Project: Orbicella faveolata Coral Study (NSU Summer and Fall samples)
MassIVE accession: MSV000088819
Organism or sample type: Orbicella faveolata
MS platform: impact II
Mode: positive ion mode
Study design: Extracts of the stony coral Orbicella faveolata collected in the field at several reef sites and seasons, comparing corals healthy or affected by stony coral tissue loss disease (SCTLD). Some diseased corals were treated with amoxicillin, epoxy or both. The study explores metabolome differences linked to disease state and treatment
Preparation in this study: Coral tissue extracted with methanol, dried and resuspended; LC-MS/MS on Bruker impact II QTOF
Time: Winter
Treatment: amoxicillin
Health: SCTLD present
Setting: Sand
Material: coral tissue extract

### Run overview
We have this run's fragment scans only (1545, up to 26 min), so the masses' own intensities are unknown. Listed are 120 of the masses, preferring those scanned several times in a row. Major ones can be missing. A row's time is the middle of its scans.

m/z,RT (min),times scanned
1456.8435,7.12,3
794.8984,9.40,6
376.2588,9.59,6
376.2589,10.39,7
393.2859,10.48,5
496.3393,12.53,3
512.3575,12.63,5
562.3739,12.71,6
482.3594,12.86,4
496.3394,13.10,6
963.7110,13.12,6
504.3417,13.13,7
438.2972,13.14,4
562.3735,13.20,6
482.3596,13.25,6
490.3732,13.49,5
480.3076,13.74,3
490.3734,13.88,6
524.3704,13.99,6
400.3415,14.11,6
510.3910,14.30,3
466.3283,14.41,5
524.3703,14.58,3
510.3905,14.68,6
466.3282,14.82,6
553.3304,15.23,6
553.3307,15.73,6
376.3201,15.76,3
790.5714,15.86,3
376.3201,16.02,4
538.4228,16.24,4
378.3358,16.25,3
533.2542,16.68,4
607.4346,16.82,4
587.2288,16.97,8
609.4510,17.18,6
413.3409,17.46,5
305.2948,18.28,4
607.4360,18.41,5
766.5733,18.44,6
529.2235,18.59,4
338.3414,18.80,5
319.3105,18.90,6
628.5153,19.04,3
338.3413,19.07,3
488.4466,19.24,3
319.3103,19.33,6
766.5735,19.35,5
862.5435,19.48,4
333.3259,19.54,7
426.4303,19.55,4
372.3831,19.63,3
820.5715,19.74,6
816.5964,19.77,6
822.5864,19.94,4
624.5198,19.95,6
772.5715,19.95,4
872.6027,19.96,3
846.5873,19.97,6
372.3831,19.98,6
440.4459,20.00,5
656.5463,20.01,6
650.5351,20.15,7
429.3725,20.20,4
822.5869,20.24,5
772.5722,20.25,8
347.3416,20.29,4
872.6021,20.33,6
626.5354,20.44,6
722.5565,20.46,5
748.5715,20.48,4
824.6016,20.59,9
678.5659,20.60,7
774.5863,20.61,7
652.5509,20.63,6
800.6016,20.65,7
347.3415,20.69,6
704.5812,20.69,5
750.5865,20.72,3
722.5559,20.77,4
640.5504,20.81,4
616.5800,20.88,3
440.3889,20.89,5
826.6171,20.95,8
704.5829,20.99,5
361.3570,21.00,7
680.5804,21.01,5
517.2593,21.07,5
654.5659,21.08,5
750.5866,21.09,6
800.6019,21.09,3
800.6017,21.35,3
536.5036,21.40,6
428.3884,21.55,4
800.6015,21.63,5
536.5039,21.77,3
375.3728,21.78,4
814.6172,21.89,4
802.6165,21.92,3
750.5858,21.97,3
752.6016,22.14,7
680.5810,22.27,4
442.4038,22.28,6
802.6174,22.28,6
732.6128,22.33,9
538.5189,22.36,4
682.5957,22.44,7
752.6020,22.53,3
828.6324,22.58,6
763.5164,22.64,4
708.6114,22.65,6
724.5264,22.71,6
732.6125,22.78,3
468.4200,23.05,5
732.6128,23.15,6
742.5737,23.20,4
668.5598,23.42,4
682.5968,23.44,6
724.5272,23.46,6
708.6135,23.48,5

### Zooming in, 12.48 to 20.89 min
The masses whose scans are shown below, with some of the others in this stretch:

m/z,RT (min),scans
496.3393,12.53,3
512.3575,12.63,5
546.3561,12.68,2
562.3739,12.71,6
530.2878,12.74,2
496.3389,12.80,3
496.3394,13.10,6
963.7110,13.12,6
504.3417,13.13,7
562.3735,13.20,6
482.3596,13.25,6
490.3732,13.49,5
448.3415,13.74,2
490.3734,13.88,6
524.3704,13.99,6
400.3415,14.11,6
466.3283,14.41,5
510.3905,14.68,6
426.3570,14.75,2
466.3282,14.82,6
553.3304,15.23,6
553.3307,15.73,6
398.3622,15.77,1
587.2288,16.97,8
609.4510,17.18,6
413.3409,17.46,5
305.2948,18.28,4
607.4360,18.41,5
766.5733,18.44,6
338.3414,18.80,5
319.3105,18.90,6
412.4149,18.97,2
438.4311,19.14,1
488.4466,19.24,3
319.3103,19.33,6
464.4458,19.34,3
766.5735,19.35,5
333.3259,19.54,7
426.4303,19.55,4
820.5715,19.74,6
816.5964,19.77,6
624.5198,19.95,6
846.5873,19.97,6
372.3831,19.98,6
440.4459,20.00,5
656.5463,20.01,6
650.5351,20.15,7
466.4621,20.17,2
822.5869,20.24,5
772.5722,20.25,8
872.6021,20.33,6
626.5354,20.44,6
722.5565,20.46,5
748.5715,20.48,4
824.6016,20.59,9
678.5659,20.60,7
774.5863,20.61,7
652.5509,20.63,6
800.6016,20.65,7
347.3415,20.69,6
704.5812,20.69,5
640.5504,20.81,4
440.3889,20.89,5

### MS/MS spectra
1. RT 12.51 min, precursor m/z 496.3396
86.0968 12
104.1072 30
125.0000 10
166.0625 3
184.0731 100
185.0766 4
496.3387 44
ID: lysophosphatidylcholine; LPC 16:0; C24H50NO7P; [M+H]+.
Annotated peaks:
- m/z 496.3387 C24H51NO7P+ (precursor)
- m/z 184.0731 C5H15NO4P+
- m/z 125.0000 C2H6O4P+
- m/z 104.1072 C5H14NO+
- m/z 86.0968 C5H12N+

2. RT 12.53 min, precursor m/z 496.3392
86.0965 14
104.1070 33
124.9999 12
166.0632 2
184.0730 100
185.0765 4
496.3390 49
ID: Fragments are those of a lysophosphatidylcholine. Mass fits LPC 16:0, C24H50NO7P, as [M+H]+. Branching and the place of the chain on the backbone are not determined.
Annotated peaks:
- m/z 496.3390 C24H51NO7P+ (precursor)
- m/z 184.0730 C5H15NO4P+
- m/z 124.9999 C2H6O4P+
- m/z 104.1070 C5H14NO+
- m/z 86.0965 C5H12N+

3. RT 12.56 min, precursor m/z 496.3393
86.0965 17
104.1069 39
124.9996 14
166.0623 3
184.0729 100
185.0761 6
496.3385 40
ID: lysophosphatidylcholine; LPC 16:0; C24H50NO7P; [M+H]+. The spectrum gives chain length, not branching or attachment site.
Annotated peaks:
- m/z 496.3385 C24H51NO7P+ (precursor)
- m/z 184.0729 C5H15NO4P+
- m/z 124.9996 C2H6O4P+
- m/z 104.1069 C5H14NO+
- m/z 86.0965 C5H12N+

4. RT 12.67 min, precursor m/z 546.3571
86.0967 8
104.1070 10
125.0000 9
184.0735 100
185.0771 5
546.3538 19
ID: lysophosphatidylcholine; LPC 20:3; C28H52NO7P; [M+H]+.
Annotated peaks:
- m/z 546.3538 C28H53NO7P+ (precursor)
- m/z 184.0735 C5H15NO4P+
- m/z 125.0000 C2H6O4P+
- m/z 104.1070 C5H14NO+
- m/z 86.0967 C5H12N+

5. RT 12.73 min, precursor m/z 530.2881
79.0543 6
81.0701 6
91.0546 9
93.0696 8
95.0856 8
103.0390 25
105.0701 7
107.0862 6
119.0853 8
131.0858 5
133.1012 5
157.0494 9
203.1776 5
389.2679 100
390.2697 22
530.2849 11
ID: The ion is C26H45NO8P+. Class: Glycerophospholipids.
Annotated peaks:
- m/z 530.2849 C26H45NO8P+ (precursor)
- m/z 389.2679 C24H37O4+ loss of C2H8NO4P
- m/z 157.0494 C7H9O4+
- m/z 133.1012 C10H13+
- m/z 131.0858 C10H11+
- m/z 119.0853 C9H11+
- m/z 107.0862 C8H11+
- m/z 105.0701 C8H9+
- m/z 103.0390 C4H7O3+
- m/z 95.0856 C7H11+
- m/z 93.0696 C7H9+
- m/z 91.0546 C7H7+
- m/z 81.0701 C6H9+
- m/z 79.0543 C6H7+

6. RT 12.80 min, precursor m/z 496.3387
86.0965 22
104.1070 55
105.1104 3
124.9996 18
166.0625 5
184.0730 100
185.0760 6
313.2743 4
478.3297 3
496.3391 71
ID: LPC 16:0, C24H50NO7P, [M+H]+; lysophosphatidylcholine by its class-specific fragments.
Annotated peaks:
- m/z 496.3391 C24H51NO7P+ (precursor)
- m/z 184.0730 C5H15NO4P+
- m/z 166.0625 C5H13NO3P+
- m/z 124.9996 C2H6O4P+
- m/z 104.1070 C5H14NO+
- m/z 86.0965 C5H12N+

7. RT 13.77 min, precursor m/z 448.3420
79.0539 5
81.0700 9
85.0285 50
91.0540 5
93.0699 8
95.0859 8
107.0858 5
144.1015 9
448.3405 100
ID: C27H45NO4, [M+H]+: CAR 20:4 or an isomer (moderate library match).
Annotated peaks:
- m/z 448.3405 C27H46NO4+ (precursor)
- m/z 144.1015 C7H14NO2+
- m/z 107.0858 C8H11+
- m/z 95.0859 C7H11+
- m/z 93.0699 C7H9+
- m/z 91.0540 C7H7+
- m/z 85.0285 C4H5O2+
- m/z 81.0700 C6H9+
- m/z 79.0539 C6H7+

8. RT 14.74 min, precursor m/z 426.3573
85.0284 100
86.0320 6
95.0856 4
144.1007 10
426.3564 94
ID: The ion is C25H48NO4+. Class: Fatty Acyls.
Annotated peaks:
- m/z 426.3564 C25H48NO4+ (precursor)
- m/z 85.0284 C4H5O2+

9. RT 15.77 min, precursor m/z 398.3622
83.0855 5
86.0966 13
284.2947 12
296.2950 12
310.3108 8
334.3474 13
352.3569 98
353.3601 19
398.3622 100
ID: C24H48NO3+; most likely C24H47NO3 as [M+H]+. No structure assigned. Class: Carboxylic acids and derivatives.
Annotated peaks:
- m/z 398.3622 C24H48NO3+ (precursor)
- m/z 352.3569 C23H46NO+ loss of CH2O2
- m/z 334.3474 C23H44N+ loss of CH2O2 + H2O
- m/z 310.3108 C20H40NO+ loss of C4H8O2
- m/z 296.2950 C19H38NO+ loss of C5H10O2
- m/z 284.2947 C18H38NO+ loss of C6H10O2
- m/z 86.0966 C5H12N+
- m/z 83.0855 C6H11+

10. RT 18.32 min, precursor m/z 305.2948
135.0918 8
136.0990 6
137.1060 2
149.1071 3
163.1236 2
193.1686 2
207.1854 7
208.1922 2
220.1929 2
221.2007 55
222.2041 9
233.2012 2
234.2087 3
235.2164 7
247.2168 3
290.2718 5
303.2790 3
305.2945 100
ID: The ion is C20H37N2+.
Annotated peaks:
- m/z 305.2945 C20H37N2+ (precursor)
- m/z 247.2168 C16H27N2+ loss of C4H10
- m/z 235.2164 C15H27N2+ loss of C5H10
- m/z 221.2007 C14H25N2+ loss of C6H12
- m/z 207.1854 C13H23N2+ loss of C7H14
- m/z 149.1071 C9H13N2+ loss of C11H24
- m/z 136.0990 C8H12N2+•
- m/z 135.0918 C8H11N2+ loss of C12H26

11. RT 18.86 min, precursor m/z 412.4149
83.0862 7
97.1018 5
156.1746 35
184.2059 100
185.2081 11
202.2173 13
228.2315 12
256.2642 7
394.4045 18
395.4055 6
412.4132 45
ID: C26H54NO2+; most likely C26H53NO2 as [M+H]+. No structure assigned.
Annotated peaks:
- m/z 412.4132 C26H54NO2+ (precursor)
- m/z 394.4045 C26H52NO+ loss of H2O
- m/z 256.2642 C16H34NO+ loss of C10H20O
- m/z 228.2315 C14H30NO+ loss of C12H24O
- m/z 202.2173 C12H28NO+
- m/z 184.2059 C12H26N+
- m/z 156.1746 C10H22N+
- m/z 97.1018 C7H13+
- m/z 83.0862 C6H11+

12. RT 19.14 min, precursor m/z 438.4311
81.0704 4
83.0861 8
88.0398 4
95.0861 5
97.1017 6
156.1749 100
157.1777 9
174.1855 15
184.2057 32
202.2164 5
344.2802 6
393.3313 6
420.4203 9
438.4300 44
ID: The ion is C28H56NO2+.
Annotated peaks:
- m/z 438.4300 C28H56NO2+ (precursor)
- m/z 420.4203 C28H54NO+ loss of H2O
- m/z 202.2164 C12H28NO+
- m/z 184.2057 C12H26N+
- m/z 174.1855 C10H24NO+
- m/z 156.1749 C10H22N+
- m/z 97.1017 C7H13+
- m/z 95.0861 C7H11+
- m/z 88.0398 C3H6NO2+
- m/z 83.0861 C6H11+
- m/z 81.0704 C6H9+

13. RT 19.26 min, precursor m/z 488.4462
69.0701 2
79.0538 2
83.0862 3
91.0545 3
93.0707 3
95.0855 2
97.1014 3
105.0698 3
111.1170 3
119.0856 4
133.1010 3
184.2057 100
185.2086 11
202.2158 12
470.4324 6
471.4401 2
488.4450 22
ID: Tentative composition C32H58NO2+.
Annotated peaks:
- m/z 488.4450 C32H58NO2+ (precursor)
- m/z 202.2158 C12H28NO+
- m/z 184.2057 C12H26N+

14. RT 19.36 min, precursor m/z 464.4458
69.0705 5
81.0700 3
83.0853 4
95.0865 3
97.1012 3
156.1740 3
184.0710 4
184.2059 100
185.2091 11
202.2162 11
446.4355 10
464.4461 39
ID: Tentative composition C30H58NO2+.
Annotated peaks:
- m/z 464.4461 C30H58NO2+ (precursor)
- m/z 446.4355 C30H56NO+ loss of H2O
- m/z 202.2162 C12H28NO+
- m/z 184.2059 C12H26N+
- m/z 69.0705 C5H9+

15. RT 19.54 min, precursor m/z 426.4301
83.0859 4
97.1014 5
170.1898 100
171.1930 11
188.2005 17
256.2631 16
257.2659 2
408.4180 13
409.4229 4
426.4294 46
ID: C27H56NO2+; most likely C27H55NO2 as [M+H]+. No structure assigned.
Annotated peaks:
- m/z 426.4294 C27H56NO2+ (precursor)
- m/z 256.2631 C16H34NO+ loss of C11H22O
- m/z 188.2005 C11H26NO+
- m/z 170.1898 C11H24N+
- m/z 97.1014 C7H13+

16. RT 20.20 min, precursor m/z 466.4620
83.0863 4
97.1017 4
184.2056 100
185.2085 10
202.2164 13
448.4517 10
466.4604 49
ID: The ion is C30H60NO2+. Class: Fatty Acyls.
Annotated peaks:
- m/z 466.4604 C30H60NO2+ (precursor)
- m/z 448.4517 C30H58NO+ loss of H2O
- m/z 202.2164 C12H28NO+
- m/z 184.2056 C12H26N+
- m/z 97.1017 C7H13+
- m/z 83.0863 C6H11+

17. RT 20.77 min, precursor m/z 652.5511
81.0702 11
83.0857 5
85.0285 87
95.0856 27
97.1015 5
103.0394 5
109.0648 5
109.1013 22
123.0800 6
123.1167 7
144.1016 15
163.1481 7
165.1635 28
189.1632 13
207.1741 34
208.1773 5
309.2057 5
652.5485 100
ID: C39H74NO6+; most likely C39H74NO6 as [M]+. No structure assigned. This scan alone may not settle the call.
Annotated peaks:
- m/z 652.5485 C39H74NO6+ (precursor)
- m/z 309.2057 C18H29O4+
- m/z 207.1741 C14H23O+
- m/z 189.1632 C14H21+
- m/z 165.1635 C12H21+
- m/z 163.1481 C12H19+
- m/z 144.1016 C7H14NO2+
- m/z 123.1167 C9H15+
- m/z 123.0800 C8H11O+
- m/z 109.1013 C8H13+
- m/z 109.0648 C7H9O+
- m/z 103.0394 C4H7O3+
- m/z 97.1015 C7H13+
- m/z 95.0856 C7H11+
- m/z 85.0285 C4H5O2+
- m/z 83.0857 C6H11+
- m/z 81.0702 C6H9+

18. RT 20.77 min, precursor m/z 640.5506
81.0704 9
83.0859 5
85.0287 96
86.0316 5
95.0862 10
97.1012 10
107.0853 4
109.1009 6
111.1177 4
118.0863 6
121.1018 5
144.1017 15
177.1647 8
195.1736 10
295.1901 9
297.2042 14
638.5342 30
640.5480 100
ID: Ranked ion formulas (unconfirmed): C38H74NO6+ 0.75. Under C38H74NO6+: fragments: 295.1901 C17H27O4+, 195.1736 C13H23O+, 177.1647 C13H21+, 121.1018 C9H13+, 111.1177 C8H15+, 109.1009 C8H13+, 107.0853 C8H11+, 97.1012 C7H13+, 95.0862 C7H11+, 85.0287 C4H5O2+, 83.0859 C6H11+, 81.0704 C6H9+. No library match.

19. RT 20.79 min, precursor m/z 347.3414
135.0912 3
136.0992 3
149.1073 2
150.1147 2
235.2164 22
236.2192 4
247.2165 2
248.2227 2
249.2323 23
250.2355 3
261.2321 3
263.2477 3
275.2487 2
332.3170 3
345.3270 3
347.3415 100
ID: Tentative composition C23H43N2+.
Annotated peaks:
- m/z 347.3415 C23H43N2+ (precursor)
- m/z 275.2487 C18H31N2+ loss of C5H12
- m/z 263.2477 C17H31N2+ loss of C6H12
- m/z 261.2321 C17H29N2+ loss of C6H14
- m/z 249.2323 C16H29N2+ loss of C7H14
- m/z 247.2165 C16H27N2+ loss of C7H16
- m/z 235.2164 C15H27N2+ loss of C8H16
- m/z 149.1073 C9H13N2+ loss of C14H30
- m/z 136.0992 C8H12N2+•
- m/z 135.0912 C8H11N2+

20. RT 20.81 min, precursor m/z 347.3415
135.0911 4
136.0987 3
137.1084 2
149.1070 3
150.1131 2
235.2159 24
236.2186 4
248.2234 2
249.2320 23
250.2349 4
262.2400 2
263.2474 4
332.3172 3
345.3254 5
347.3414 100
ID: Tentative composition C23H43N2+.
Annotated peaks:
- m/z 347.3414 C23H43N2+ (precursor)
- m/z 332.3172 C22H40N2+•
- m/z 263.2474 C17H31N2+ loss of C6H12
- m/z 249.2320 C16H29N2+ loss of C7H14
- m/z 235.2159 C15H27N2+ loss of C8H16
- m/z 149.1070 C9H13N2+ loss of C14H30
- m/z 136.0987 C8H12N2+•
- m/z 135.0911 C8H11N2+

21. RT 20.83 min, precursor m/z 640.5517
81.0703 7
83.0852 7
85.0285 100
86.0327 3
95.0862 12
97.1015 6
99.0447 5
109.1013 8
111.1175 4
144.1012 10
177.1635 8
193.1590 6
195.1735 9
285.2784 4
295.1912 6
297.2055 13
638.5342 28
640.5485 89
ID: Low-mass fragments fit 109.1013 C8H13+, 97.1015 C7H13+, 85.0285 C4H5O2+, 83.0852 C6H11+, 81.0703 C6H9+. Ranked ion formulas (unconfirmed): C38H74NO6+ 0.36. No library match.

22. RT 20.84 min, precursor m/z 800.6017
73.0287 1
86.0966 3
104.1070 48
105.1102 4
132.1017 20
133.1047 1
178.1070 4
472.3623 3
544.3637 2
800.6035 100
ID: Tentative composition C48H82NO8+.
Annotated peaks:
- m/z 800.6035 C48H82NO8+ (precursor)
- m/z 544.3637 C32H50NO6+
- m/z 472.3623 C26H50NO6+
- m/z 178.1070 C7H16NO4+
- m/z 132.1017 C6H14NO2+
- m/z 104.1070 C5H14NO+
- m/z 86.0966 C5H12N+

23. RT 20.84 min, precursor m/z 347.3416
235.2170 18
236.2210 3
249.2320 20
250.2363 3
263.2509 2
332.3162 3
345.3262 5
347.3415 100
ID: Tentative composition C23H43N2+.
Annotated peaks:
- m/z 347.3415 C23H43N2+ (precursor)
- m/z 249.2320 C16H29N2+ loss of C7H14
- m/z 235.2170 C15H27N2+ loss of C8H16

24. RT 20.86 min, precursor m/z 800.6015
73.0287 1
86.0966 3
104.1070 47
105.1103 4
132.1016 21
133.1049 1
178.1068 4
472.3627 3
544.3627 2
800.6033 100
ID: Tentative composition C48H82NO8+.
Annotated peaks:
- m/z 800.6033 C48H82NO8+ (precursor)
- m/z 544.3627 C32H50NO6+
- m/z 472.3627 C26H50NO6+
- m/z 178.1068 C7H16NO4+
- m/z 132.1016 C6H14NO2+
- m/z 104.1070 C5H14NO+
- m/z 86.0966 C5H12N+

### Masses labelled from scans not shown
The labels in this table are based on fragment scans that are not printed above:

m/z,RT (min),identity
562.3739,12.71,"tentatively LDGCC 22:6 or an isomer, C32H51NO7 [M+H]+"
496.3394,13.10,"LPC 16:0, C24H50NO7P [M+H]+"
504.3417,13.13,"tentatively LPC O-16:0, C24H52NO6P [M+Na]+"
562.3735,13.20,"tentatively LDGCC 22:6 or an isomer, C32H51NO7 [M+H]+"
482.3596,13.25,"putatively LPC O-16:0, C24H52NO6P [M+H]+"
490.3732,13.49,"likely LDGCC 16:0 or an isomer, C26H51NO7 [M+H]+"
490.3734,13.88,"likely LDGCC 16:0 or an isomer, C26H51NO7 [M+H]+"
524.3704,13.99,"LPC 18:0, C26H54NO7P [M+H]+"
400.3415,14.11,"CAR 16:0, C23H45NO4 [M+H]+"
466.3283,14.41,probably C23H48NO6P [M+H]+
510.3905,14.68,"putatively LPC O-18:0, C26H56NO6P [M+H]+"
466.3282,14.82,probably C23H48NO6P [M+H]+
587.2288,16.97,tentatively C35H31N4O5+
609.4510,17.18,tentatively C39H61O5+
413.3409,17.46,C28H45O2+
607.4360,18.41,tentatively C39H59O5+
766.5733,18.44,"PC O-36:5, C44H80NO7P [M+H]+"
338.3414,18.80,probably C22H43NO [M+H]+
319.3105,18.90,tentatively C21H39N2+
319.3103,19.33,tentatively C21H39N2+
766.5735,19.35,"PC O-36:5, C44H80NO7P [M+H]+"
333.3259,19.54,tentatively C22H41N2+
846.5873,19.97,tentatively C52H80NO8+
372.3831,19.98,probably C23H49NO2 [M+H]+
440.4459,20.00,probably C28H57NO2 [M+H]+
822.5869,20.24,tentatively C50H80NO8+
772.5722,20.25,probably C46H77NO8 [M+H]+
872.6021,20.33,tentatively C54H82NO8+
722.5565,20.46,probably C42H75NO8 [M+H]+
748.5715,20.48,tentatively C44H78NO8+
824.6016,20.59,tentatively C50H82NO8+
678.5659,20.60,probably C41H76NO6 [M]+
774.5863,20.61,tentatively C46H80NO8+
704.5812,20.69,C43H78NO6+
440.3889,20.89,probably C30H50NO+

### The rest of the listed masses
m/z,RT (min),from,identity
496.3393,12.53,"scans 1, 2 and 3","LPC 16:0, C24H50NO7P [M+H]+"
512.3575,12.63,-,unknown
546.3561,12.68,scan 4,"LPC 20:3, C28H52NO7P [M+H]+"
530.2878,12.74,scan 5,C26H45NO8P+
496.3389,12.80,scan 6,"LPC 16:0, C24H50NO7P [M+H]+"
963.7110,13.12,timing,probably [2M+H]+ of the molecule that gives 504.3417 (tentatively LPC O-16:0)
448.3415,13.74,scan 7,"tentatively CAR 20:4 or an isomer, C27H45NO4 [M+H]+"
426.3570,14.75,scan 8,C25H48NO4+
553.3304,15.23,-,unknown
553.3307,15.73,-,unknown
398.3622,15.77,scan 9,probably C24H47NO3 [M+H]+
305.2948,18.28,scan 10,C20H37N2+
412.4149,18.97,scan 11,probably C26H53NO2 [M+H]+
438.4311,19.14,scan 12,C28H56NO2+
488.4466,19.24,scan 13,tentatively C32H58NO2+
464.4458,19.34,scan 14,tentatively C30H58NO2+
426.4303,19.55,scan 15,probably C27H55NO2 [M+H]+
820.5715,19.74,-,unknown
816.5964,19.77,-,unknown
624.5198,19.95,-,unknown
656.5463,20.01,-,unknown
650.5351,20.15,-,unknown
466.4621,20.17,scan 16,C30H60NO2+
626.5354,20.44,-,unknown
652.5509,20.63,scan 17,probably C39H74NO6 [M]+
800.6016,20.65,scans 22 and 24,tentatively C48H82NO8+
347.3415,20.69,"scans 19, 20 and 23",tentatively C23H43N2+
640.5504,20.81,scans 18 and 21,unknown

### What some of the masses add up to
- At 13.13 min, 2 masses probably come from one molecule, tentatively LPC O-16:0 (C24H52NO6P): 504.3417 [M+Na]+ and 963.7110 [2M+H]+.